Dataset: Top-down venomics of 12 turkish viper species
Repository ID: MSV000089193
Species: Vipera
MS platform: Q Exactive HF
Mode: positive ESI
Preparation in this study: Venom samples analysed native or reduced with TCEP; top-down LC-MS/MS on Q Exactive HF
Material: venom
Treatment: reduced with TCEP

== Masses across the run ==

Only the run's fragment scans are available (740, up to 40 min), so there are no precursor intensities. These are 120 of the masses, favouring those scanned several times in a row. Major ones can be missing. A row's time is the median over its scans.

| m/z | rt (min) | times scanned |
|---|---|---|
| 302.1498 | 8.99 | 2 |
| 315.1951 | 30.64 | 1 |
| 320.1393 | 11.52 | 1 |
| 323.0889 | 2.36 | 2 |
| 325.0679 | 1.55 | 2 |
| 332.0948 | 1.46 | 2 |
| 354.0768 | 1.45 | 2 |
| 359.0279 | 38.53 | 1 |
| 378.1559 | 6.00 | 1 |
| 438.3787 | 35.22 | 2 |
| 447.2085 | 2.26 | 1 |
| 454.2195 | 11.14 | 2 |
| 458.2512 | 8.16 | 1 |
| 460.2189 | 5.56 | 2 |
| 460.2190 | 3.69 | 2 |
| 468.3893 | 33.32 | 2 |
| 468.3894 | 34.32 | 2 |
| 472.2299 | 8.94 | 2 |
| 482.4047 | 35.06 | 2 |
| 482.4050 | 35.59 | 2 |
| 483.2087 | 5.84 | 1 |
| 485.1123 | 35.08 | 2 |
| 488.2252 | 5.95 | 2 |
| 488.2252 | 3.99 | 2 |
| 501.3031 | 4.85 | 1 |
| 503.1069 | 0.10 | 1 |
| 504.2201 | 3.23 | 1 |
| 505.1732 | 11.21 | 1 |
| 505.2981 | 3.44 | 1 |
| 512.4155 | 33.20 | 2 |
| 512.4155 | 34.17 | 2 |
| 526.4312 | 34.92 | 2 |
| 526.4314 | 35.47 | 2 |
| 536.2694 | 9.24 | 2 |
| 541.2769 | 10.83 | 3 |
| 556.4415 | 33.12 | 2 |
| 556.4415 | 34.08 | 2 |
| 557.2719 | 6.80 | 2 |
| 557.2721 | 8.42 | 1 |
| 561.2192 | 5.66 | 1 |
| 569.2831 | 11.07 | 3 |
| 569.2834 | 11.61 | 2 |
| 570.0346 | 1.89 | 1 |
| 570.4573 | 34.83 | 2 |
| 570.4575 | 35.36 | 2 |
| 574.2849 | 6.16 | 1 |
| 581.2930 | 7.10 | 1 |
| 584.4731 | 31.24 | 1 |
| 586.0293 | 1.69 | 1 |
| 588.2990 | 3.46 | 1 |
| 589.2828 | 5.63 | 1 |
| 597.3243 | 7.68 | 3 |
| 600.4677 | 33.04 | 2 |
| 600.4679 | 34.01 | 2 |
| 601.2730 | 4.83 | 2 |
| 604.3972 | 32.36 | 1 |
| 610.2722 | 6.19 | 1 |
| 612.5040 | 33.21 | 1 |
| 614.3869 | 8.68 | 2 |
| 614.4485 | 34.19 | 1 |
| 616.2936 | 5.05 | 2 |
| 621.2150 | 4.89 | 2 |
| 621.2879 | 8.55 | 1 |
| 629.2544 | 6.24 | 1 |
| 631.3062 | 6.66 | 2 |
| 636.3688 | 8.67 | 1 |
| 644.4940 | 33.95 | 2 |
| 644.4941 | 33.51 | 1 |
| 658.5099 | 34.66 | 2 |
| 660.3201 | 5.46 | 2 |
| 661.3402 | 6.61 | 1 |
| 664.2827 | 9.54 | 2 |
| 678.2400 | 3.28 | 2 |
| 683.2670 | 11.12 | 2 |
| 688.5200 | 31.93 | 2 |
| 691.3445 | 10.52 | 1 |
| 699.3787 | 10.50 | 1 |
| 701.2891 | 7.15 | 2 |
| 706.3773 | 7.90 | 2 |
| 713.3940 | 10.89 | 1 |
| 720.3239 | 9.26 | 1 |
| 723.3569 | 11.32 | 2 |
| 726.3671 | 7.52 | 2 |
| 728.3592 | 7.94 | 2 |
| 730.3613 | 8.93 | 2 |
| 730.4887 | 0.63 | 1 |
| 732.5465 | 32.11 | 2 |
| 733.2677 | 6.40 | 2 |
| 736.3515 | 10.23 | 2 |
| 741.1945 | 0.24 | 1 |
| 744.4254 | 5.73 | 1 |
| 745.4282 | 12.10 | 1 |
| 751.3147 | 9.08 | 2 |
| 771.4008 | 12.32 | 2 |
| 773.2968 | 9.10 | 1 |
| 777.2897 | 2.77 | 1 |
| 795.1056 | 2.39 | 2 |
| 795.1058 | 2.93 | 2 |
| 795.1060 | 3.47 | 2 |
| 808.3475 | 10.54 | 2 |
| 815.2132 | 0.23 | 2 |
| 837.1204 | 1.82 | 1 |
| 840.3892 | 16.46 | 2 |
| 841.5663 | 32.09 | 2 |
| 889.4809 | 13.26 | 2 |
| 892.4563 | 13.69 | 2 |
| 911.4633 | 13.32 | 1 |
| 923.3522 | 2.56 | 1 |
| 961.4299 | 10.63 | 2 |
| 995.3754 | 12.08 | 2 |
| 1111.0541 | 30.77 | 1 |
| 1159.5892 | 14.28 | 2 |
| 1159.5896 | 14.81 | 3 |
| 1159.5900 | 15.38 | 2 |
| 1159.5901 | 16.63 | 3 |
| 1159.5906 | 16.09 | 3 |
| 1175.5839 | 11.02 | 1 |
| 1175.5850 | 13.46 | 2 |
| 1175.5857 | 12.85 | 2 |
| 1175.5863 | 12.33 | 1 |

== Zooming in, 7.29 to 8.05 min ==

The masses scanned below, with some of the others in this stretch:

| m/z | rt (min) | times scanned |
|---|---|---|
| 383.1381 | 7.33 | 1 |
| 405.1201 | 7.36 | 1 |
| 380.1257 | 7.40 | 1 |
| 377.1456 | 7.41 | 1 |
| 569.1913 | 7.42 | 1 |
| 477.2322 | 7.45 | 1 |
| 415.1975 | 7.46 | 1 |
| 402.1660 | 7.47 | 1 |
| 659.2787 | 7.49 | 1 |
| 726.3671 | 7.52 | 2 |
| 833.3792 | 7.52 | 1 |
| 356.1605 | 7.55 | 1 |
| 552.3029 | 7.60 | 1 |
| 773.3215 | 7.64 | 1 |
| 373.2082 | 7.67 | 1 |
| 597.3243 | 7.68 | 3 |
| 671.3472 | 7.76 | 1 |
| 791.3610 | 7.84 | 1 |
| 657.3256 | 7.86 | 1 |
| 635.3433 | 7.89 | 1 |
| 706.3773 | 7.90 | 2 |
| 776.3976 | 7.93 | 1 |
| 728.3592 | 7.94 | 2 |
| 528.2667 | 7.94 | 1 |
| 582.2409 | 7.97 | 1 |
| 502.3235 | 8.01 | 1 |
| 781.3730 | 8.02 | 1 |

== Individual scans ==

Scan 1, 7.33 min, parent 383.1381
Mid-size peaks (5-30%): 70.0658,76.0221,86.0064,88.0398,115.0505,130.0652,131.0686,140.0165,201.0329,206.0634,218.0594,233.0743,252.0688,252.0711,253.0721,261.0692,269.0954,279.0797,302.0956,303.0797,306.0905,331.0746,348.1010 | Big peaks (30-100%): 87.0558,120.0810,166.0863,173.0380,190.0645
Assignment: [M+H]+ of C16H22N4O5S; probably Asn-Cys-Phe, NC(=O)CC(N)C(=O)NC(CS)C(=O)NC(Cc1ccccc1)C(=O)O or a near isomer. (p = 0.79). Likely class: Polypeptides.
Peaks:
279.0797 = C13H15N2O3S+
269.0954 = C12H17N2O3S+
261.0692 = C13H13N2O2S+
253.0721 = C13H9N4O2+
252.0688 = C12H14NO3S+
233.0743 = C12H13N2OS+
206.0634 = C11H12NOS+
201.0329 = C7H9N2O3S+
190.0645 = C6H12N3O2S+
173.0380 = C6H9N2O2S+
166.0863 = C9H12NO2+
140.0165 = C6H6NOS+
130.0652 = C9H8N+
120.0810 = C8H10N+
115.0505 = C4H7N2O2+
88.0398 = C3H6NO2+
87.0558 = C3H7N2O+
86.0064 = C3H4NS+
76.0221 = C2H6NS+
70.0658 = C4H8N+

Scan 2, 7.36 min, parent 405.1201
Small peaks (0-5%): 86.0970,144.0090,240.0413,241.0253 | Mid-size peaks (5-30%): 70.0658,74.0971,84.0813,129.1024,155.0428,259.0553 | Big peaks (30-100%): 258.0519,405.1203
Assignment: Comes out with scan 1, and the two masses fit one molecule, C16H22N4O5S, as [M+H]+ there and [M+Na]+ here. [M+Na]+ of C16H22N4O5S; probably Asn-Cys-Phe, NC(=O)CC(N)C(=O)NC(CS)C(=O)NC(Cc1ccccc1)C(=O)O or a near isomer. This ion alone may not settle the call. (p = 0.73).
Peaks:
405.1203 = C16H22N4NaO5S+ (precursor)
155.0428 = C4H8N2NaO3+
84.0813 = C5H10N+
74.0971 = C4H12N+
70.0658 = C4H8N+

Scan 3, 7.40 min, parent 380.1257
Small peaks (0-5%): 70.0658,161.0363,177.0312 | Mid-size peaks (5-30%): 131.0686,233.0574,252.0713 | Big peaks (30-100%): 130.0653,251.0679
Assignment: Tentative formulas, best first: C18H23NO6P+, score 0.18. Low-mass fragments fit 130.0653 C9H8N+.

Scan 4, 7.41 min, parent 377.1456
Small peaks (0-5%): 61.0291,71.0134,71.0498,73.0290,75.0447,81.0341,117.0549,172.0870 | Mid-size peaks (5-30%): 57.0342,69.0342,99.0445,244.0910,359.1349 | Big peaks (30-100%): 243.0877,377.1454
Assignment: Neutral formula C17H20N4O6 ([M+H]+); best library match Riboflavin, SMILES Cc1cc2nc3c(=O)[nH]c(=O)nc-3n(CC(O)C(O)C(O)CO)c2cc1C.
Peaks:
377.1454 = C17H21N4O6+ (precursor)
172.0870 = C10H10N3+
117.0549 = C5H9O3+
99.0445 = C5H7O2+
81.0341 = C5H5O+
75.0447 = C3H7O2+
73.0290 = C3H5O2+
71.0498 = C4H7O+
71.0134 = C3H3O2+
69.0342 = C4H5O+
61.0291 = C2H5O2+
57.0342 = C3H5O+

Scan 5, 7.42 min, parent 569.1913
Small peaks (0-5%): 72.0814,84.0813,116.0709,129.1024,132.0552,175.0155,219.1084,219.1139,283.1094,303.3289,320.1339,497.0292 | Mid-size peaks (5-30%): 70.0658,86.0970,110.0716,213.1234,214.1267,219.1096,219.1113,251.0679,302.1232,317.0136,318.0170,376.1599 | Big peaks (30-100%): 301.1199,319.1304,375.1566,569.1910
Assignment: Low-mass fragments fit 110.0716 C5H8N3+, 86.0970 C5H12N+, 70.0658 C4H8N+.

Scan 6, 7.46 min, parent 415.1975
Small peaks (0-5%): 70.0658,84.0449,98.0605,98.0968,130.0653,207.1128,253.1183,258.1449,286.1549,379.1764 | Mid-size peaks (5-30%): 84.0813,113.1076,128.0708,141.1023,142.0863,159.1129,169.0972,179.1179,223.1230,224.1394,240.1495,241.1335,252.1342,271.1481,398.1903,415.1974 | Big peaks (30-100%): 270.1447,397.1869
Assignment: Low-mass fragments fit 169.0972 C8H13N2O2+, 159.1129 C7H15N2O2+, 142.0863 C7H12NO2+, 141.1023 C7H13N2O+, 128.0708 C6H10NO2+, 113.1076 C6H13N2+, 84.0813 C5H10N+.

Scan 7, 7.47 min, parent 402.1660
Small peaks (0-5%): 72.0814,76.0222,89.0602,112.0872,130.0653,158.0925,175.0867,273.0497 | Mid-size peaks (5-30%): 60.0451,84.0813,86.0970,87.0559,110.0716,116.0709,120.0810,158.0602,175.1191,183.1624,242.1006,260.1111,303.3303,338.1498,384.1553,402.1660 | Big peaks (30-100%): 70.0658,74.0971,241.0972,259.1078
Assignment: Formula C20H23N3O6 ([M+H]+), rings plus double bonds: 11. No structure assigned.
Peaks:
402.1660 = C20H24N3O6+ (precursor)
259.1078 = C14H15N2O3+
241.0972 = C14H13N2O2+
175.0867 = C10H11N2O+
158.0925 = C6H12N3O2+
158.0602 = C10H8NO+
130.0653 = C9H8N+
120.0810 = C8H10N+
116.0709 = C5H10NO2+
112.0872 = C5H10N3+
110.0716 = C5H8N3+
87.0559 = C3H7N2O+
86.0970 = C5H12N+
84.0813 = C5H10N+
74.0971 = C4H12N+
70.0658 = C4H8N+
60.0451 = C2H6NO+

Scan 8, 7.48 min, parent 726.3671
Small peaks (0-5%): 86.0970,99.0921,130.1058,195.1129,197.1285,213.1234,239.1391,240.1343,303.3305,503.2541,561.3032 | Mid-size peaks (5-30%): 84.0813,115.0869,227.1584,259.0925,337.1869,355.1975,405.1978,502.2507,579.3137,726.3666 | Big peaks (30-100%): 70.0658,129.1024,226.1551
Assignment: Low-mass fragments fit 115.0869 C5H11N2O+, 84.0813 C5H10N+, 70.0658 C4H8N+.

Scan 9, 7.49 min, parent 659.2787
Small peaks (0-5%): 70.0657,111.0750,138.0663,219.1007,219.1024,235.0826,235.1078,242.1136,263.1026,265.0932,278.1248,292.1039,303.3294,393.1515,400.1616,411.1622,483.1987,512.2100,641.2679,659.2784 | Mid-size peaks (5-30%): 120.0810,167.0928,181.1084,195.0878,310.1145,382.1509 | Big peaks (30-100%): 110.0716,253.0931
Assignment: Low-mass fragments fit 167.0928 C7H11N4O+, 120.0810 C8H10N+, 110.0716 C5H8N3+.

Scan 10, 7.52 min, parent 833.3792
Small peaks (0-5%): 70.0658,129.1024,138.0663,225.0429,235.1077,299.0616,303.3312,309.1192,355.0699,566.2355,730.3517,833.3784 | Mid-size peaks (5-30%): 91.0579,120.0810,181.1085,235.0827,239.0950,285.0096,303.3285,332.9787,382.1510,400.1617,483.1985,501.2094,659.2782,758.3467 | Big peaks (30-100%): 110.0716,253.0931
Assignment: Low-mass fragments fit 120.0810 C8H10N+, 110.0716 C5H8N3+.

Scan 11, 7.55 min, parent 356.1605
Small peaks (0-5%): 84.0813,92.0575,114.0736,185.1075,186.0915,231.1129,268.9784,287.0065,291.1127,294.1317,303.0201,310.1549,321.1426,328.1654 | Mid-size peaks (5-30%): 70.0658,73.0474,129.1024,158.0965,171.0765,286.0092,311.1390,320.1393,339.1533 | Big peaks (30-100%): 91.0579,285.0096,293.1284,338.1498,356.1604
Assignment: Best ion formula, uncertain: C19H22N3O4+.

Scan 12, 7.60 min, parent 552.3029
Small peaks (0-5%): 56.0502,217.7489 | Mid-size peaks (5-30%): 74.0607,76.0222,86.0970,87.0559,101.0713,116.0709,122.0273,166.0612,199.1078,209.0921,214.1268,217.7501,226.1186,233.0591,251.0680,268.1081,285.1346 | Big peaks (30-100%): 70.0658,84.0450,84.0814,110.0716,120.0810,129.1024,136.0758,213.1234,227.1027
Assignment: Best ion formula, uncertain: C26H42N5O8+. A better scan would help confirm this. (p = 0.76).
Peaks:
268.1081 = C15H14N3O2+
227.1027 = C10H15N2O4+
226.1186 = C10H16N3O3+
213.1234 = C10H17N2O3+
209.0921 = C10H13N2O3+
199.1078 = C9H15N2O3+
166.0612 = C7H8N3O2+
136.0758 = C8H10NO+
120.0810 = C8H10N+
116.0709 = C5H10NO2+
110.0716 = C5H8N3+
101.0713 = C4H9N2O+
87.0559 = C3H7N2O+
86.0970 = C5H12N+
84.0814 = C5H10N+
84.0450 = C4H6NO+
74.0607 = C3H8NO+
70.0658 = C4H8N+
56.0502 = C3H6N+

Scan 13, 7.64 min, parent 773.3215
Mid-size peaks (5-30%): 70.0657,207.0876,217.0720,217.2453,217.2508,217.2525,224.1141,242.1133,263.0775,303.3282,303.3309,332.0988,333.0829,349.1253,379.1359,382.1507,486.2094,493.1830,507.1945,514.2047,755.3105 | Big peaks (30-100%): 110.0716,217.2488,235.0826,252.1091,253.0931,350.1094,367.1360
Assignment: Low-mass fragments fit 110.0716 C5H8N3+, 70.0657 C4H8N+.

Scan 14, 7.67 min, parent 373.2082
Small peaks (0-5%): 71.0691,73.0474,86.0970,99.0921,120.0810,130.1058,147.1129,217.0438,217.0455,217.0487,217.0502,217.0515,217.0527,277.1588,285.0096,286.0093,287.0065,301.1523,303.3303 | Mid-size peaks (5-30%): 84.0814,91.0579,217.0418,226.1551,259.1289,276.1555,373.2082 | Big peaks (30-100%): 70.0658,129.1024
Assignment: Tentatively Pro-Lys-Glu, NCCCCC(NC(=O)C1CCCN1)C(=O)NC(CCC(=O)O)C(=O)O or a related isomer (C16H28N4O6, [M+H]+). (p = 0.52).
Possible structures for C16H28N4O6 [M+H]+ (probability):
Pro-Lys-Glu, NCCCCC(NC(=O)C1CCCN1)C(=O)NC(CCC(=O)O)C(=O)O (19%)
not listed (81%)
Peaks:
373.2082 = C16H29N4O6+ (precursor)
276.1555 = C11H22N3O5+
259.1289 = C11H19N2O5+
226.1551 = C11H20N3O2+
84.0814 = C5H10N+
70.0658 = C4H8N+

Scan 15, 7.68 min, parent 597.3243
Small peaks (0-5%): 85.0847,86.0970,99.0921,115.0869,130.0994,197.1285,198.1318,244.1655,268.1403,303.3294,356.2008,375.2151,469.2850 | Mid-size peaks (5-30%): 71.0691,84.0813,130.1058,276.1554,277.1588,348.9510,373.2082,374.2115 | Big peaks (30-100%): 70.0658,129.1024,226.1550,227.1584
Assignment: Low-mass fragments fit 84.0813 C5H10N+, 70.0658 C4H8N+.

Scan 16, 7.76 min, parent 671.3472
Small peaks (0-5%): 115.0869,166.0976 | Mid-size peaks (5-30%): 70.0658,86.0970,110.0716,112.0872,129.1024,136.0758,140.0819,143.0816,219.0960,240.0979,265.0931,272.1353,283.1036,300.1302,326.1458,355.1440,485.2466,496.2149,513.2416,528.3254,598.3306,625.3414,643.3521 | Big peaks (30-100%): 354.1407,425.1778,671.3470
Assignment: Low-mass fragments fit 166.0976 C8H12N3O+, 143.0816 C6H11N2O2+, 140.0819 C6H10N3O+, 136.0758 C8H10NO+, 115.0869 C5H11N2O+, 112.0872 C5H10N3+, 110.0716 C5H8N3+, 86.0970 C5H12N+, 70.0658 C4H8N+.

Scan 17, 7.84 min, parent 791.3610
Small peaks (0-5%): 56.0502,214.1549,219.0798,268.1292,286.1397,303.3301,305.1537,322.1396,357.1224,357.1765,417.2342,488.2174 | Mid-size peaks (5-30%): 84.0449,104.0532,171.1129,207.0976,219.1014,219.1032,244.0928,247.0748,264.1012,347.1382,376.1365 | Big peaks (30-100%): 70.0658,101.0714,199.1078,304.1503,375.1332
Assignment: Low-mass fragments fit 171.1129 C8H15N2O2+, 101.0714 C4H9N2O+, 84.0449 C4H6NO+, 70.0658 C4H8N+.

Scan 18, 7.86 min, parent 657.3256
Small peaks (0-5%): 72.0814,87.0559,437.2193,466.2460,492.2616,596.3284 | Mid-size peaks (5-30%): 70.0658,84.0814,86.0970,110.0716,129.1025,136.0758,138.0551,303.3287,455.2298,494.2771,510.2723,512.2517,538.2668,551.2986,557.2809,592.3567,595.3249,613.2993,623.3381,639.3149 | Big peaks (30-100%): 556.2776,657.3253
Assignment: Ion C31H43F2N10O2S+; neutral C31H42F2N10O2S, RDBE 15; structure open.
Peaks:
657.3253 = C31H43F2N10O2S+ (precursor)
639.3149 = C31H41F2N10OS+
623.3381 = C31H41F2N10O2+
613.2993 = C29H39F2N10OS+
556.2776 = C27H36F2N9S+
512.2517 = C27H35FN5O2S+
138.0551 = C7H8NO2+
136.0758 = C8H10NO+
110.0716 = C5H8N3+
87.0559 = C3H7N2O+
86.0970 = C5H12N+
84.0814 = C5H10N+
72.0814 = C4H10N+
70.0658 = C4H8N+

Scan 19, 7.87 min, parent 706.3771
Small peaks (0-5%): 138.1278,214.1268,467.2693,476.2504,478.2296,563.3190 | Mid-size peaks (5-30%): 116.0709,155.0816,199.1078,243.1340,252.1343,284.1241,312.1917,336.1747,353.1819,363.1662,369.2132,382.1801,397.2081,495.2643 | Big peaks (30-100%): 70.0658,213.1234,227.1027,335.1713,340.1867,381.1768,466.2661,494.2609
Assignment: Ion C33H52N7O10+, likely [M+H]+ of C33H51N7O10; structure open. (p = 0.96). Likely class: Polypeptides.
Peaks:
563.3190 = C27H43N6O7+
494.2609 = C23H36N5O7+
478.2296 = C22H32N5O7+
381.1768 = C16H29O10+
369.2132 = C16H33O9+
363.1662 = C16H27O9+
353.1819 = C15H29O9+
335.1713 = C15H27O8+
284.1241 = C12H18N3O5+
252.1343 = C12H18N3O3+
243.1340 = C11H19N2O4+
227.1027 = C10H15N2O4+
213.1234 = C10H17N2O3+
199.1078 = C9H15N2O3+
155.0816 = C7H11N2O2+
116.0709 = C5H10NO2+
70.0658 = C4H8N+

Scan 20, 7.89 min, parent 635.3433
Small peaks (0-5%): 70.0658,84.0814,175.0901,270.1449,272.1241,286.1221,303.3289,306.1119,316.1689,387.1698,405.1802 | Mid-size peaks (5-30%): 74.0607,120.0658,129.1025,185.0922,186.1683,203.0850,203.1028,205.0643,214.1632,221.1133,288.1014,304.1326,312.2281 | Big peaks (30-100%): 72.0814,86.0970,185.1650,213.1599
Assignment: Tentative formulas, best first: C35H47N4O7+, score 0.08. Low-mass fragments fit 120.0658 C4H10NO3+, 86.0970 C5H12N+, 74.0607 C3H8NO+, 72.0814 C4H10N+.

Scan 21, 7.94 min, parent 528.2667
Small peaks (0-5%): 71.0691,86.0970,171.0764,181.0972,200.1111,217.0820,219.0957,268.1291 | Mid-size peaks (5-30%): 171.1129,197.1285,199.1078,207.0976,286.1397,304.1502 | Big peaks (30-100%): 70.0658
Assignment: Low-mass fragments fit 171.1129 C8H15N2O2+, 70.0658 C4H8N+.

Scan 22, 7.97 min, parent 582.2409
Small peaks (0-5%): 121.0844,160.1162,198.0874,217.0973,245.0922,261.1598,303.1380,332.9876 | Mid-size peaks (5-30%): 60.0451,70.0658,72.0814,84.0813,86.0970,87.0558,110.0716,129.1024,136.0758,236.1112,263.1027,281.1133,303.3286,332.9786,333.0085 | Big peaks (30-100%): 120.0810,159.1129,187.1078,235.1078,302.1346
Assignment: Low-mass fragments fit 159.1129 C7H15N2O2+, 136.0758 C8H10NO+, 120.0810 C8H10N+, 110.0716 C5H8N3+, 87.0558 C3H7N2O+, 86.0970 C5H12N+, 84.0813 C5H10N+, 72.0814 C4H10N+, 70.0658 C4H8N+.

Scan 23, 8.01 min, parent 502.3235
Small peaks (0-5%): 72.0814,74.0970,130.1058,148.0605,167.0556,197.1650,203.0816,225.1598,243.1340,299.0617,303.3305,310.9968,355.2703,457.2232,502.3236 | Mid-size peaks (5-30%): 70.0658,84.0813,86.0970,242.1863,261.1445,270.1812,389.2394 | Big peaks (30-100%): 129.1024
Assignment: Ion C23H44N5O7+, likely [M+H]+ of C23H43N5O7; structure open. (p = 0.97). Likely class: Polypeptides.
Peaks:
502.3236 = C23H44N5O7+ (precursor)
270.1812 = C13H24N3O3+
261.1445 = C11H21N2O5+
242.1863 = C12H24N3O2+
197.1650 = C11H21N2O+
86.0970 = C5H12N+
84.0813 = C5H10N+
70.0658 = C4H8N+

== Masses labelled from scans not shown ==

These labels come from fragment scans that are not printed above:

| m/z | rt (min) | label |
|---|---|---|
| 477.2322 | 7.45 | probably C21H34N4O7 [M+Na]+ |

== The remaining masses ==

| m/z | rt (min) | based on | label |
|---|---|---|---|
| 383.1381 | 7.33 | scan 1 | likely Asn-Cys-Phe or an isomer, C16H22N4O5S [M+H]+ |
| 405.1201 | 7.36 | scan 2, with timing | probably [M+Na]+ of the molecule that gives 383.1381 (likely Asn-Cys-Phe or an isomer) |
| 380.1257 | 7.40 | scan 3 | unlabelled |
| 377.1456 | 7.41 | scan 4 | putatively Riboflavin, C17H20N4O6 [M+H]+ |
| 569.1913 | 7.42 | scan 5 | unlabelled |
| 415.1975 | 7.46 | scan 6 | unlabelled |
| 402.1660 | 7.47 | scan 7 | probably C20H23N3O6 [M+H]+ |
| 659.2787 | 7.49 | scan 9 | unlabelled |
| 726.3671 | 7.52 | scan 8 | unlabelled |
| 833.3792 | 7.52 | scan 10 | unlabelled |
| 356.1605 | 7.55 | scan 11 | tentatively C19H22N3O4+ |
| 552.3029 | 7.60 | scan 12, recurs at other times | tentatively C26H42N5O8+ (perhaps background, or a peak's tail) |
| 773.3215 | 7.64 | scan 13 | unlabelled |
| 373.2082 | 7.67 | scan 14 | tentatively Pro-Lys-Glu or an isomer, C16H28N4O6 [M+H]+ |
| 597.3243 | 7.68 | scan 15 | unlabelled |
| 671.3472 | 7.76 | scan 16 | unlabelled |
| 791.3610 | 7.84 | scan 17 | unlabelled |
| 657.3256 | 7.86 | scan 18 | C31H43F2N10O2S+ |
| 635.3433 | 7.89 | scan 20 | unlabelled |
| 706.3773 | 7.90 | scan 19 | probably C33H51N7O10 [M+H]+ |
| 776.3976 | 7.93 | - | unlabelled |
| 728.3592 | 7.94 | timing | probably [M+Na]+ of the molecule that gives 706.3773 (C33H51N7O10) |
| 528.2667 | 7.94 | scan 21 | unlabelled |
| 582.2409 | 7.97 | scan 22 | unlabelled |
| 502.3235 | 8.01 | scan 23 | probably C23H43N5O7 [M+H]+ |
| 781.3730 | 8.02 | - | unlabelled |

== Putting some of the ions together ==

- At 7.33 min, 2 masses probably come from one molecule, likely Asn-Cys-Phe or an isomer (C16H22N4O5S): 383.1381 [M+H]+ and 405.1201 [M+Na]+.
- At 7.90 min, 2 masses probably come from one molecule, C33H51N7O10: 706.3773 [M+H]+ and 728.3592 [M+Na]+.